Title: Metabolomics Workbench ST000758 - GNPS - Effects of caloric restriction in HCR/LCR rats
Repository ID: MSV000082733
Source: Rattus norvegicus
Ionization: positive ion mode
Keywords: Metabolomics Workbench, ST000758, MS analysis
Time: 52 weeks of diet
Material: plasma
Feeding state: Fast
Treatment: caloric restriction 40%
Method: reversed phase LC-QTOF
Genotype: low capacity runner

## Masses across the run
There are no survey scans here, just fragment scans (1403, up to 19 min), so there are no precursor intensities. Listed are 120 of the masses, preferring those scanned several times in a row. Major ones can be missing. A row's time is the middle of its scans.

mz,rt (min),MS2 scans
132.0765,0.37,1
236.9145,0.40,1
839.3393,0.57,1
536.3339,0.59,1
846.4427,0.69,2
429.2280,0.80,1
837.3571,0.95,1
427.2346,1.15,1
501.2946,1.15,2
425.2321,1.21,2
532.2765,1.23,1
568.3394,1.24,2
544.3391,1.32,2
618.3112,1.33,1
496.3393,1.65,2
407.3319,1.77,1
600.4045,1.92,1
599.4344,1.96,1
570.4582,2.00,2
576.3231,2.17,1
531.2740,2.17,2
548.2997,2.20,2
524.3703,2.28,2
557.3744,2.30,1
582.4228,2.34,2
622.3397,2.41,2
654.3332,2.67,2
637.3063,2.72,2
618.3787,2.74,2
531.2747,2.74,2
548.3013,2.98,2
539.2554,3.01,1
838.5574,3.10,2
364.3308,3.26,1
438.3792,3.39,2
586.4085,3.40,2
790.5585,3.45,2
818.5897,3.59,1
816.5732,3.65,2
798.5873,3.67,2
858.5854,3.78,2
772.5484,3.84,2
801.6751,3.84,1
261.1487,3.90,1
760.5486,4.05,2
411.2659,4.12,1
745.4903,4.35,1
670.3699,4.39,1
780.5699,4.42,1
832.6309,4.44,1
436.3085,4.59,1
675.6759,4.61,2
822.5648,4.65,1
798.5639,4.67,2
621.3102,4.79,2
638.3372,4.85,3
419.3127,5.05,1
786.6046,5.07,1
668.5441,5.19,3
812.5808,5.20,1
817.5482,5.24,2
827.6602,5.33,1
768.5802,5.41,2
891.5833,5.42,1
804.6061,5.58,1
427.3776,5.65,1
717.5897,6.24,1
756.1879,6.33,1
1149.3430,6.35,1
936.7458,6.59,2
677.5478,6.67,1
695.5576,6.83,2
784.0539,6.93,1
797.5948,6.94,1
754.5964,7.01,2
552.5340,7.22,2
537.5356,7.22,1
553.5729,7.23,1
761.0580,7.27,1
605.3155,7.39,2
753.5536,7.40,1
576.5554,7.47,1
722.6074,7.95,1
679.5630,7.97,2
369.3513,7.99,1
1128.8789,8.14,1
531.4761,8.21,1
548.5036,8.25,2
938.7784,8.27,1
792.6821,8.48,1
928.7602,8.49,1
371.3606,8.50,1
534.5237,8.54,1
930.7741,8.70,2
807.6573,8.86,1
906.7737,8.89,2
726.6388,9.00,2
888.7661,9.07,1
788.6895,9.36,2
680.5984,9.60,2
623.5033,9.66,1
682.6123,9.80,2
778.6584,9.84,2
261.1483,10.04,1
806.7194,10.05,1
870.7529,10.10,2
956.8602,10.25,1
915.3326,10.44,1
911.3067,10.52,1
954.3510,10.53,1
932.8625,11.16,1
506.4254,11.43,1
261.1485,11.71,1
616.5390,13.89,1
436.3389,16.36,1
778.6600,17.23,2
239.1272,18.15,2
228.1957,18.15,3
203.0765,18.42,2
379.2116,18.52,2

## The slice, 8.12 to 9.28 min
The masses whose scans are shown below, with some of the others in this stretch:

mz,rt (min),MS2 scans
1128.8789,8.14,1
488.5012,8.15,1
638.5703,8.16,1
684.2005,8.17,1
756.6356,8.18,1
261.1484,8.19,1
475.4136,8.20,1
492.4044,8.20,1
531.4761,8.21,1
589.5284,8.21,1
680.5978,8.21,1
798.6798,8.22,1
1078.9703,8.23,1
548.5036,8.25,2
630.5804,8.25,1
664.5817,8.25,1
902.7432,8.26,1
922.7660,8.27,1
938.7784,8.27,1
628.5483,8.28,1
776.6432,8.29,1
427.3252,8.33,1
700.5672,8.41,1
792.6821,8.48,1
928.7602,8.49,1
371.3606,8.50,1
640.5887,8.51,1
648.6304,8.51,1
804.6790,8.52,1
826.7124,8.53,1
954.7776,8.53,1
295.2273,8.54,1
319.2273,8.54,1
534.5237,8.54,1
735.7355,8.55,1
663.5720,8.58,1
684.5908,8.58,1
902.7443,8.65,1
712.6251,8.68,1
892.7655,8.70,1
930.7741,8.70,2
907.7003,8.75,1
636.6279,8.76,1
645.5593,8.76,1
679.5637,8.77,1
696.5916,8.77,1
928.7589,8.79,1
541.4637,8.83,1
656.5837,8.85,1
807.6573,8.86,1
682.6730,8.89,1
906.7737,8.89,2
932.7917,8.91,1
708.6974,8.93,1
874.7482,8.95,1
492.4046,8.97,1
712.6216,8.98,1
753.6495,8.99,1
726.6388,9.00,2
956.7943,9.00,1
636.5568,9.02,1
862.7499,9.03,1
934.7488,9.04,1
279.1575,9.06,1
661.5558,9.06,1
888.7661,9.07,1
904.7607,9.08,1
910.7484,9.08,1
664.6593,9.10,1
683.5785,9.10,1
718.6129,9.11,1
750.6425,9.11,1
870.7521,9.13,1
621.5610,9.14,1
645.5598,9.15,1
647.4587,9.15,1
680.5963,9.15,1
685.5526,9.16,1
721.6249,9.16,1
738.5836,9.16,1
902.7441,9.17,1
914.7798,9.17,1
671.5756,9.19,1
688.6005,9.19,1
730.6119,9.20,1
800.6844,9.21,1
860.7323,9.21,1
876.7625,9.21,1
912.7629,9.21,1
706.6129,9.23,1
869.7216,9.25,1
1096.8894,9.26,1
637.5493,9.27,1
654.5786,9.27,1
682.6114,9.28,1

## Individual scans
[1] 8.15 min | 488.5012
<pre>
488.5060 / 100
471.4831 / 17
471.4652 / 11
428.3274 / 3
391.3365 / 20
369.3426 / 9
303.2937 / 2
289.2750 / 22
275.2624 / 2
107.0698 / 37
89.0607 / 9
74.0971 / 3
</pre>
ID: Ion C30H66NO3+, likely [M+NH4]+ of C30H62O3; structure open. Class: Organooxygen compounds. This scan alone may not settle the call.
Chance of each structure for C30H62O3 [M+NH4]+: 1-[2-(2-tridecoxyethoxy)ethoxy]tridecane, CCCCCCCCCCCCCOCCOCCOCCCCCCCCCCCCC: 18% | 1-[2-(2-dodecoxyethoxy)ethoxy]tetradecane, CCCCCCCCCCCCCCOCCOCCOCCCCCCCCCCCC: 7% | CCCCCCCCCCCCCCCCCCCCCCCCCCOCCOCCO (in silico): 3% | not listed: 72%
Assigned peaks: 107.0698 = C4H11O3+ | 289.2750 = C17H37O3+ | 488.5060 = precursor

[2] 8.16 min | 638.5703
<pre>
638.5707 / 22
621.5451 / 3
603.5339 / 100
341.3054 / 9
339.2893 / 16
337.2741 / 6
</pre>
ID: Ion C39H76NO5+, likely [M+NH4]+ of C39H72O5; structure open.
Assigned peaks: 337.2741 = C21H37O3+ | 339.2893 = C21H39O3+ | 341.3054 = C21H41O3+ | 603.5339 = C39H71O4+ (loss of H2O + NH3) | 638.5707 = precursor

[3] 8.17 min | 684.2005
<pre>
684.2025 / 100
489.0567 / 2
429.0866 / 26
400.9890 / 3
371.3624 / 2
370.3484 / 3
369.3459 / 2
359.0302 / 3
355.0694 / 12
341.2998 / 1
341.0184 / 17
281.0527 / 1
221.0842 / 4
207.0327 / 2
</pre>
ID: Reads as siloxane background ion.

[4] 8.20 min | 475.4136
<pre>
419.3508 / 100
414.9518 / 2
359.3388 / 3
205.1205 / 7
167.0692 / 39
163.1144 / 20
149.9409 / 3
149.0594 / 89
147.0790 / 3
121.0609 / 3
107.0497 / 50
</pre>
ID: Tentatively octadecyl 3-(3-tert-butyl-4-hydroxyphenyl)propanoate, CCCCCCCCCCCCCCCCCCOC(=O)CCc1ccc(O)c(C(C)(C)C)c1 or a related isomer (C31H54O3, [M+H]+). Class: Fatty Acyls.
Assigned peaks: 107.0497 = C7H7O+ | 149.0594 = C9H9O2+ | 419.3508 = C27H47O3+ (loss of C4H8)

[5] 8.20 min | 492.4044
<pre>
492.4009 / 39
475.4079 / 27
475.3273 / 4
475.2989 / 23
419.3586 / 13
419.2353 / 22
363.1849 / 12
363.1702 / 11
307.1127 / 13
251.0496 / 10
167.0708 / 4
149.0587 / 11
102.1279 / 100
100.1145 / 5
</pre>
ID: Formula candidates: C30H54NO4+ 0.17. By mass alone: 102.1279 C6H16N+.

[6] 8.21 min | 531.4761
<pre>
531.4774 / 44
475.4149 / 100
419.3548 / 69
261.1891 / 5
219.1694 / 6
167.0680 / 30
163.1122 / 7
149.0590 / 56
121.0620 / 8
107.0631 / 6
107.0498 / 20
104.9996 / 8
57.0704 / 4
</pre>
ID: Likely Irganox 1076, CCCCCCCCCCCCCCCCCCOC(=O)CCc1cc(C(C)(C)C)c(O)c(C(C)(C)C)c1 or a close isomer (C35H62O3, [M+H]+). Class: Fatty Acyls.
Assigned peaks: 107.0498 = C7H7O+ | 163.1122 = C11H15O+ | 419.3548 = C27H47O3+ | 475.4149 = C31H55O3+ (loss of C4H8) | 531.4774 = precursor

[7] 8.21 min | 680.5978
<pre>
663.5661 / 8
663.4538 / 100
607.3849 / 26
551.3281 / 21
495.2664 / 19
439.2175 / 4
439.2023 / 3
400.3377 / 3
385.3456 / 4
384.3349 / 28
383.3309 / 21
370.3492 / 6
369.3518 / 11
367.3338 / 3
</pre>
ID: Best ion formula, uncertain: C45H78NO3+. This ion alone may not settle the call. Some main peaks are unassigned, so the spectrum may be mixed.

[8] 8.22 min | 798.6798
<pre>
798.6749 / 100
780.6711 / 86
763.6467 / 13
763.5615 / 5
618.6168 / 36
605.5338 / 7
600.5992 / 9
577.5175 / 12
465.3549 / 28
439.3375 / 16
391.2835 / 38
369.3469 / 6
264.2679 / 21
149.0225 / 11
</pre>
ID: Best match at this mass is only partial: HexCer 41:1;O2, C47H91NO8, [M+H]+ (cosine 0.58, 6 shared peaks). Precursor loses H2O to 780.6711, H2O + NH3 to 763.6467, C6H12O6 to 618.6168.

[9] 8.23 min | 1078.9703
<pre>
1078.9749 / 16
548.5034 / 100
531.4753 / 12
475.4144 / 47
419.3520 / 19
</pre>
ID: Appears at about the same time as scan 6, and the two masses fit one molecule, C35H62O3, as [M+H]+ there and [2M+NH4]+ here. That would make the ion C70H128NO6+.

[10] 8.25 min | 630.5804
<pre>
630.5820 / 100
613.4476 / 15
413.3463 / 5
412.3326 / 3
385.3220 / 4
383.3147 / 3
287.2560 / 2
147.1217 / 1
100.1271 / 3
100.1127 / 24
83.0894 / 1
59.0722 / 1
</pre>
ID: Composition C39H77NNaO3+; not identified further. This ion alone may not settle the call.

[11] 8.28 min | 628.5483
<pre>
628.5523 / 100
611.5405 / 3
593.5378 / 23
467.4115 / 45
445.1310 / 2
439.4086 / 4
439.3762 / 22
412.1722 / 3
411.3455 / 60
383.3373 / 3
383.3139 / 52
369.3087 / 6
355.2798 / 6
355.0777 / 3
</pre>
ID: Composition C37H74NO6+; not identified further. This scan alone may not settle the call.
Assigned peaks: 411.3455 = C25H47O4+ | 467.4115 = C29H55O4+ | 628.5523 = precursor

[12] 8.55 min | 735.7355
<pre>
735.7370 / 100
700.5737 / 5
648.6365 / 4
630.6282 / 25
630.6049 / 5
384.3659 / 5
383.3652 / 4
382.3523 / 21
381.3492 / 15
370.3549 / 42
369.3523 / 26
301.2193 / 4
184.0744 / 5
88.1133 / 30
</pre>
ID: Unassigned.

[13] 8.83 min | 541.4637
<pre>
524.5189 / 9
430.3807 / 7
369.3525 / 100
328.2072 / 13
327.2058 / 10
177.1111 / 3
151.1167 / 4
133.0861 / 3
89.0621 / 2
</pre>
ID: Formula candidates: C36H61O3+ 0.11.

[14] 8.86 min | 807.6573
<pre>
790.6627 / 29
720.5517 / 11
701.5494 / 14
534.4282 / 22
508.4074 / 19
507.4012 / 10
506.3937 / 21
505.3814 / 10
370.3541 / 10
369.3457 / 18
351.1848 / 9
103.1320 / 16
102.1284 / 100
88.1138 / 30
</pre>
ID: Ion C44H92N2O8P+, likely [M+NH4]+ of C44H88NO8P; structure open.

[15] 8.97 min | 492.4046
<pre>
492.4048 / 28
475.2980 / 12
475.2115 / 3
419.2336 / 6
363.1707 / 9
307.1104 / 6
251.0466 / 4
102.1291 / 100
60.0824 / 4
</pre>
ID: Best ion formula, uncertain: C30H54NO4+. This scan alone may not settle the call.

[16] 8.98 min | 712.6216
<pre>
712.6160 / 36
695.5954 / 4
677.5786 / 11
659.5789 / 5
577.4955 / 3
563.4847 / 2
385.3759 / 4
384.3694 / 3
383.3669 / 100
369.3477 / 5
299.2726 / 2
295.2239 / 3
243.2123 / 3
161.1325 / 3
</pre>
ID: Best ion formula, uncertain: C46H82NO4+.
Assigned peaks: 383.3669 = C28H47+ | 659.5789 = C46H75O2+ (loss of 2 H2O + NH3)

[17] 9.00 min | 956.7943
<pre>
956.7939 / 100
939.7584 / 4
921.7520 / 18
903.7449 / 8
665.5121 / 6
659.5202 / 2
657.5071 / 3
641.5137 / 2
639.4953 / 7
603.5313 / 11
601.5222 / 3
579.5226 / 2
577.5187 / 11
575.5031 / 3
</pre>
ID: Best ion formula, uncertain: C59H106NO8+.
Assigned peaks: 575.5031 = C37H67O4+ | 577.5187 = C37H69O4+ | 601.5222 = C39H69O4+ | 641.5137 = C41H69O5+ | 657.5071 = C41H69O6+ | 903.7449 = C59H99O6+ (loss of 2 H2O + NH3) | 921.7520 = C59H101O7+ (loss of H2O + NH3) | 956.7939 = precursor

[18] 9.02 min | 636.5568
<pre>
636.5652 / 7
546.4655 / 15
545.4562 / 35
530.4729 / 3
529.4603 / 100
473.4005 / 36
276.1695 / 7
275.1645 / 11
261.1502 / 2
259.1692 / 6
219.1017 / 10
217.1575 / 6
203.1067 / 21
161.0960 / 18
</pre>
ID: Ion C39H74NO5+, likely [M+NH4]+ of C39H70O5; structure open. Some main peaks are unassigned, so the spectrum may be mixed.

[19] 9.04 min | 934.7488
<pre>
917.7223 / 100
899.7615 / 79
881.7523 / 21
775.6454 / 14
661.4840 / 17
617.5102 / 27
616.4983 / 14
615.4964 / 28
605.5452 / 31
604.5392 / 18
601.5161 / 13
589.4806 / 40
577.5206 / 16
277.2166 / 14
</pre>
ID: Best ion formula, uncertain: C57H101NNaO7+. This ion alone may not settle the call.
Assigned peaks: 277.2166 = C18H29O2+ | 601.5161 = C37H70NaO4+ | 617.5102 = C37H70NaO5+ | 661.4840 = C41H66NaO5+ | 881.7523 = C56H99NO6+• | 917.7223 = C57H98NaO7+ (loss of NH3)

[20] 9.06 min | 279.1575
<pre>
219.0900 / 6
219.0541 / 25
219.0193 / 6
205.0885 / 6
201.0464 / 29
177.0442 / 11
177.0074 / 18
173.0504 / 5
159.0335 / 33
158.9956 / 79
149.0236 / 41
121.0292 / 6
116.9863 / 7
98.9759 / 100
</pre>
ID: Likely calcium adduct ion: CaC10H27N2O4+.

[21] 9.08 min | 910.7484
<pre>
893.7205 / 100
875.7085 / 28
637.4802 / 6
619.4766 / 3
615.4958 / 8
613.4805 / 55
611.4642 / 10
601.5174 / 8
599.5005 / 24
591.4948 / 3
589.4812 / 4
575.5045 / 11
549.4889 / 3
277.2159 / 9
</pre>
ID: Ion C57H100NO7+, likely [M+NH4]+ of C57H96O7; structure open. Class: Glycerolipids.
Assigned peaks: 277.2159 = C18H29O2+ | 575.5045 = C37H67O4+ | 589.4812 = C37H65O5+ | 601.5174 = C39H69O4+ | 613.4805 = C39H65O5+ | 637.4802 = C41H65O5+ | 893.7205 = C57H97O7+ (loss of NH3)

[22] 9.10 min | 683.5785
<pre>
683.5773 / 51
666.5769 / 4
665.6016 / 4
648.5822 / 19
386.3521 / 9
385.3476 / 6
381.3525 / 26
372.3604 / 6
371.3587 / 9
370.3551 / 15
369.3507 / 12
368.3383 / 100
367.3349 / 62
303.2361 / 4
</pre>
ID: Best ion formula, uncertain: C48H75O2+.

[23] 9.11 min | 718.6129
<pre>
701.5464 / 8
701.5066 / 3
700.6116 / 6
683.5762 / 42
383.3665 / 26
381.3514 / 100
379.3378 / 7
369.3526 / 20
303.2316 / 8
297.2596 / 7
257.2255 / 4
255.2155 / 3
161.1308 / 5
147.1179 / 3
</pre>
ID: Ion C48H80NO3+, likely [M+NH4]+ of C48H76O3; structure open. Class: Steroids and steroid derivatives.
Assigned peaks: 257.2255 = C19H29+ | 297.2596 = C22H33+ | 303.2316 = C20H31O2+ | 369.3526 = C27H45+ | 379.3378 = C28H43+ | 381.3514 = C28H45+ | 383.3665 = C28H47+ | 683.5762 = C48H75O2+ (loss of H2O + NH3)

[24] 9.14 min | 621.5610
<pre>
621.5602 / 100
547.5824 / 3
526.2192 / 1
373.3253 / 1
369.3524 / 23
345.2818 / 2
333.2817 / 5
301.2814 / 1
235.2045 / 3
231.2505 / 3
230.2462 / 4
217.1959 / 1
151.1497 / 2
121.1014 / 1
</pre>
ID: Tentatively the lipid CE 16:2 (C43H72O2, [M+H]+).
Assigned peaks: 121.1014 = C9H13+ | 217.1959 = C16H25+ | 369.3524 = C27H45+ | 621.5602 = precursor

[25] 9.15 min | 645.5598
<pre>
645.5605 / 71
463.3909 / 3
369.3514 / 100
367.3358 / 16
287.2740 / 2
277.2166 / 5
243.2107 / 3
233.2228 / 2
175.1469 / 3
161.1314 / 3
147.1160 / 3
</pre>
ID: Tentatively the lipid CE 18:4 (C45H72O2, [M+H]+).
Assigned peaks: 277.2166 = C18H29O2+ | 367.3358 = C27H43+ | 369.3514 = C27H45+ | 645.5605 = precursor

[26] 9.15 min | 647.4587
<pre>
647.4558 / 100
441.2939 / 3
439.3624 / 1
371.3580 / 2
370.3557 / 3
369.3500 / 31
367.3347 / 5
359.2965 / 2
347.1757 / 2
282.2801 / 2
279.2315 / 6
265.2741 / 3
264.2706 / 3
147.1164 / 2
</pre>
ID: Best ion formula, uncertain: C42H64O3P+. The call may need more than this one scan.

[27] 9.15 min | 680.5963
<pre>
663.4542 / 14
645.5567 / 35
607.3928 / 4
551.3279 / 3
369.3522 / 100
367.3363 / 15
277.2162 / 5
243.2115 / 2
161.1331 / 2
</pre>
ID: Ion C45H78NO3+, likely [M+NH4]+ of C45H74O3; structure open. Class: Steroids and steroid derivatives.
Assigned peaks: 277.2162 = C18H29O2+ | 367.3363 = C27H43+ | 369.3522 = C27H45+

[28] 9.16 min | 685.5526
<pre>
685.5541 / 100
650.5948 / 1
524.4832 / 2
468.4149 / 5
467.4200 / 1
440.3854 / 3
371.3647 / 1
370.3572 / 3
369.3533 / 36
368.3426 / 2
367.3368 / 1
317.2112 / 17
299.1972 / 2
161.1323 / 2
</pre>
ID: Best ion formula, uncertain: C47H73O3+. This ion alone may not settle the call.
Assigned peaks: 161.1323 = C12H17+ | 317.2112 = C20H29O3+ | 369.3533 = C27H45+ | 685.5541 = precursor

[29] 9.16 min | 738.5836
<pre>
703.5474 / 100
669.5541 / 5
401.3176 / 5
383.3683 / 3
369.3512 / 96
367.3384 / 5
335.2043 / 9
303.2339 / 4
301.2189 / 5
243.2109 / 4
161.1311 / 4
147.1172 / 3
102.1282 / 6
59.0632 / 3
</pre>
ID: Precursor loses H2O + NH3 to 703.5474. By mass alone: 102.1282 C6H16N+.

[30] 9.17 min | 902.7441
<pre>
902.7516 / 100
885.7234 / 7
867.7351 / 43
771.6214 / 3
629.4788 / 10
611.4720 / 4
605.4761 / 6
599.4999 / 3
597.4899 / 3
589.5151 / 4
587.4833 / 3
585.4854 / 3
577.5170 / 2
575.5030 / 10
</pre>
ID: Composition C55H100NO8+; not identified further.
Assigned peaks: 575.5030 = C37H67O4+ | 577.5170 = C37H69O4+ | 585.4854 = C38H65O4+ | 597.4899 = C39H65O4+ | 605.4761 = C37H65O6+ | 629.4788 = C39H65O6+ | 867.7351 = C55H97NO6+• | 885.7234 = C55H97O8+ (loss of NH3) | 902.7516 = precursor

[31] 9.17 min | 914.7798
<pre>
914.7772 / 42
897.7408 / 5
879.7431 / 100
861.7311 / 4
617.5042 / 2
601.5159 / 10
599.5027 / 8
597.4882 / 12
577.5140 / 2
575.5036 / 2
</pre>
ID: Ion C57H104NO7+, likely [M+NH4]+ of C57H100O7; structure open. Class: Glycerolipids.
Assigned peaks: 597.4882 = C39H65O4+ | 599.5027 = C39H67O4+ | 861.7311 = C57H97O5+ (loss of 2 H2O + NH3) | 879.7431 = C57H99O6+ (loss of H2O + NH3) | 914.7772 = precursor

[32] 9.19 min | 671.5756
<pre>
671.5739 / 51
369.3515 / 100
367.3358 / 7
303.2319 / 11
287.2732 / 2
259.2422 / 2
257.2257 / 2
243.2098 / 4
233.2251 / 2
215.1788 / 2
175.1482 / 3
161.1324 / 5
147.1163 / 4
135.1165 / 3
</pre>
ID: Tentatively the lipid CE 20:5 (C47H74O2, [M+H]+).
Assigned peaks: 147.1163 = C11H15+ | 161.1324 = C12H17+ | 303.2319 = C20H31O2+ | 367.3358 = C27H43+ | 369.3515 = C27H45+ | 671.5739 = precursor

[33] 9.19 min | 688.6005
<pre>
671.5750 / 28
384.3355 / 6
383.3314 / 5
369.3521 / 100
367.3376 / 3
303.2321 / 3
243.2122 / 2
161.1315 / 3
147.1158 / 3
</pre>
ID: Comes out with scan 32, and together they fit one molecule, C47H74O2, as [M+H]+ there and [M+NH4]+ here. Lipid: CE 20:5 (C47H74O2, [M+NH4]+). The chain is known only by its carbons and double bonds.
Assigned peaks: 369.3521 = C27H45+ | 383.3314 = C27H43O+ | 671.5750 = C47H75O2+ (loss of NH3)

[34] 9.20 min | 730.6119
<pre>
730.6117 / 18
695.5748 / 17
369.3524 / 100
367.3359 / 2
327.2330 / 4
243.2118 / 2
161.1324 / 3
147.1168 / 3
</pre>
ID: Likely the lipid CE 22:6;O (C49H76O3, [M+NH4]+).
Assigned peaks: 369.3524 = C27H45+ | 695.5748 = C49H75O2+ (loss of H2O + NH3) | 730.6117 = precursor

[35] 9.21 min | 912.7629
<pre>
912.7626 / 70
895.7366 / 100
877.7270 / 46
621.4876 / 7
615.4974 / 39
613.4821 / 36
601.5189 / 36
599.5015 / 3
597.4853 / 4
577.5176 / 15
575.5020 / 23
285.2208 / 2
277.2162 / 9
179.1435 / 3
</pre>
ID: Best ion formula, uncertain: C57H102NO7+.
Assigned peaks: 277.2162 = C18H29O2+ | 575.5020 = C37H67O4+ | 577.5176 = C37H69O4+ | 601.5189 = C39H69O4+ | 613.4821 = C39H65O5+ | 615.4974 = C39H67O5+ | 877.7270 = C57H97O6+ (loss of H2O + NH3) | 895.7366 = C57H99O7+ (loss of NH3) | 912.7626 = precursor

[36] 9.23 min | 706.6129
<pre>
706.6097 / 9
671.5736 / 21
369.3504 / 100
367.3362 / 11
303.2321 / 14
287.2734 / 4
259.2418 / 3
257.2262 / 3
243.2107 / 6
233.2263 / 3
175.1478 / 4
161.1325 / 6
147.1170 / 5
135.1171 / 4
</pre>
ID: Composition C47H80NO3+; not identified further. Class: Steroids and steroid derivatives.
Assigned peaks: 147.1170 = C11H15+ | 161.1325 = C12H17+ | 243.2107 = C18H27+ | 303.2321 = C20H31O2+ | 367.3362 = C27H43+ | 369.3504 = C27H45+ | 671.5736 = C47H75O2+ (loss of H2O + NH3) | 706.6097 = precursor

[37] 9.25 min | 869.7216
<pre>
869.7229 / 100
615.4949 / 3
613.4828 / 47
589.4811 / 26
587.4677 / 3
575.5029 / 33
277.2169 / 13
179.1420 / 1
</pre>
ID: Best ion formula, uncertain: C55H97O7+.
Assigned peaks: 277.2169 = C18H29O2+ | 575.5029 = C37H67O4+ | 587.4677 = C37H63O5+ | 589.4811 = C37H65O5+ | 613.4828 = C39H65O5+ | 869.7229 = precursor

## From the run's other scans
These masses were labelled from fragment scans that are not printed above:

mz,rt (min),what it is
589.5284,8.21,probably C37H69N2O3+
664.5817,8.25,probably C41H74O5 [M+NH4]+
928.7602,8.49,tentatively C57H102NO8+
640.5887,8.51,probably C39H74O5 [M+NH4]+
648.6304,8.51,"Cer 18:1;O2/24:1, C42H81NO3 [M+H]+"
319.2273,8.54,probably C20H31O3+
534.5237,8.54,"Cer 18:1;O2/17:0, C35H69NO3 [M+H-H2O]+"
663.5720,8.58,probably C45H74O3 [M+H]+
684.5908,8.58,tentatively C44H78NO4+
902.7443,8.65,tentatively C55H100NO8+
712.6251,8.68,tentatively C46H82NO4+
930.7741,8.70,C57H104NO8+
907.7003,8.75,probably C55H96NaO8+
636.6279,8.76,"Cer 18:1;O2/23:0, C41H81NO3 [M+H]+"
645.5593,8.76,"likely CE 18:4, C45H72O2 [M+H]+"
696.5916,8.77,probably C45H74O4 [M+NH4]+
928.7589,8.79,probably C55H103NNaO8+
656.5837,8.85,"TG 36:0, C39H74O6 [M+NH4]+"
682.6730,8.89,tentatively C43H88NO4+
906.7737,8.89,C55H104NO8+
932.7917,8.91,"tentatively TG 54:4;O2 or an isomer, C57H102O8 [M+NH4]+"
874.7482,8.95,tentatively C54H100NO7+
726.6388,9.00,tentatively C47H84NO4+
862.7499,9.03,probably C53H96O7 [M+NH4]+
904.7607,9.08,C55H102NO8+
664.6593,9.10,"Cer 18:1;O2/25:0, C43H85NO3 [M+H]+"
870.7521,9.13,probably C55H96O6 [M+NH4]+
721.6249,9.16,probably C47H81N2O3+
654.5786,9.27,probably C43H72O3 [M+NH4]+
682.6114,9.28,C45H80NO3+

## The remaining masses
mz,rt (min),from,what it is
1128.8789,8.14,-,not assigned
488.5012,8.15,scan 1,probably C30H62O3 [M+NH4]+
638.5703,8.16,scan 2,probably C39H72O5 [M+NH4]+
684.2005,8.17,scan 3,probably a siloxane background ion
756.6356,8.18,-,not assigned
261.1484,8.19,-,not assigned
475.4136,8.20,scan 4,"tentatively octadecyl 3-(3-tert-butyl-4-hydroxyphenyl)propanoate or an isomer, C31H54O3 [M+H]+, usually a lab contaminant"
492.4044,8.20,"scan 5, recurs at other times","not assigned (perhaps background, or a peak's tail)"
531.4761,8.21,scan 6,"likely Irganox 1076 or an isomer, C35H62O3 [M+H]+, usually a lab contaminant"
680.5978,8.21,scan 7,tentatively C45H78NO3+ (the spectrum may be mixed)
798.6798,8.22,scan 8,not assigned
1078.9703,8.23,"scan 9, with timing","probably [2M+NH4]+ of the molecule that gives 531.4761 (likely Irganox 1076 or an isomer), usually a lab contaminant"
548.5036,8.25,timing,"probably [M+NH4]+ of the molecule that gives 531.4761 (likely Irganox 1076 or an isomer), usually a lab contaminant"
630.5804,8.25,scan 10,probably C39H77NNaO3+
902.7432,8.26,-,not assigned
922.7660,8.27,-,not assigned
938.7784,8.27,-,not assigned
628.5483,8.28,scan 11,probably C37H74NO6+
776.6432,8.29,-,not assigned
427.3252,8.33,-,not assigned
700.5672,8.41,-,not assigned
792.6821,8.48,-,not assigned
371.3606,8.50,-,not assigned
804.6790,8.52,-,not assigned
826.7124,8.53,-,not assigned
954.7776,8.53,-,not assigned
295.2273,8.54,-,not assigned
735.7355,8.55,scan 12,not assigned
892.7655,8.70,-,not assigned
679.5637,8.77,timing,probably [M+H]+ of the molecule that gives 696.5916 (C45H74O4)
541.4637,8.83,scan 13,not assigned
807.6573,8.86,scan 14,probably C44H88NO8P [M+NH4]+
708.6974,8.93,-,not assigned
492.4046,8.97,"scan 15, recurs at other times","tentatively C30H54NO4+ (perhaps background, or a peak's tail)"
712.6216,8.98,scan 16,tentatively C46H82NO4+
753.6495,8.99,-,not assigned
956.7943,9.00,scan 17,tentatively C59H106NO8+
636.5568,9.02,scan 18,probably C39H70O5 [M+NH4]+ (the spectrum may be mixed)
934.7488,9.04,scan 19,tentatively C57H101NNaO7+
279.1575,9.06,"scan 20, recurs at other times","probably a calcium adduct ion (perhaps background, or a peak's tail)"
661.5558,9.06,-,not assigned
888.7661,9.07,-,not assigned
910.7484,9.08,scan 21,probably C57H96O7 [M+NH4]+
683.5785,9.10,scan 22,tentatively C48H75O2+
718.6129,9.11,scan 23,probably C48H76O3 [M+NH4]+
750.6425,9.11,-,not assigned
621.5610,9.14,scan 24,"tentatively CE 16:2, C43H72O2 [M+H]+"
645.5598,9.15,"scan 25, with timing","tentatively CE 18:4, C45H72O2 [M+H]+, though it may just be [M+H-H2O]+ of the molecule that gives 680.5963 (C45H74O3)"
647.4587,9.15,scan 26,tentatively C42H64O3P+
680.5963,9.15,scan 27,probably C45H74O3 [M+NH4]+
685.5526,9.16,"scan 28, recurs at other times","tentatively C47H73O3+ (perhaps background, or a peak's tail)"
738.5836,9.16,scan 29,not assigned
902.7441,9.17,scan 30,C55H100NO8+
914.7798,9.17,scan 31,probably C57H100O7 [M+NH4]+
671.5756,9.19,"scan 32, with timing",probably [M+H]+ of the molecule that gives 688.6005 (CE 20:5)
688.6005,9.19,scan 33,"CE 20:5, C47H74O2 [M+NH4]+"
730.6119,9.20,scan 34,"likely CE 22:6;O, C49H76O3 [M+NH4]+"
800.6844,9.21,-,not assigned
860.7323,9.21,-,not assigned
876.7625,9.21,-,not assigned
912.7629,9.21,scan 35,tentatively C57H102NO7+
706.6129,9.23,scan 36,C47H80NO3+
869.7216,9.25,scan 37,tentatively C55H97O7+
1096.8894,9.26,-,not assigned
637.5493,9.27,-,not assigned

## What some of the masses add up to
- At 8.21 min, 3 masses probably come from one molecule, likely Irganox 1076 or an isomer (C35H62O3), usually a lab contaminant: 531.4761 [M+H]+, 548.5036 [M+NH4]+ and 1078.9703 [2M+NH4]+.
- At 8.77 min, 2 masses probably come from one molecule, C45H74O4: 696.5916 [M+NH4]+ and 679.5637 [M+H]+.
- At 9.19 min, 2 masses probably come from one molecule, CE 20:5 (C47H74O2): 688.6005 [M+NH4]+ and 671.5756 [M+H]+.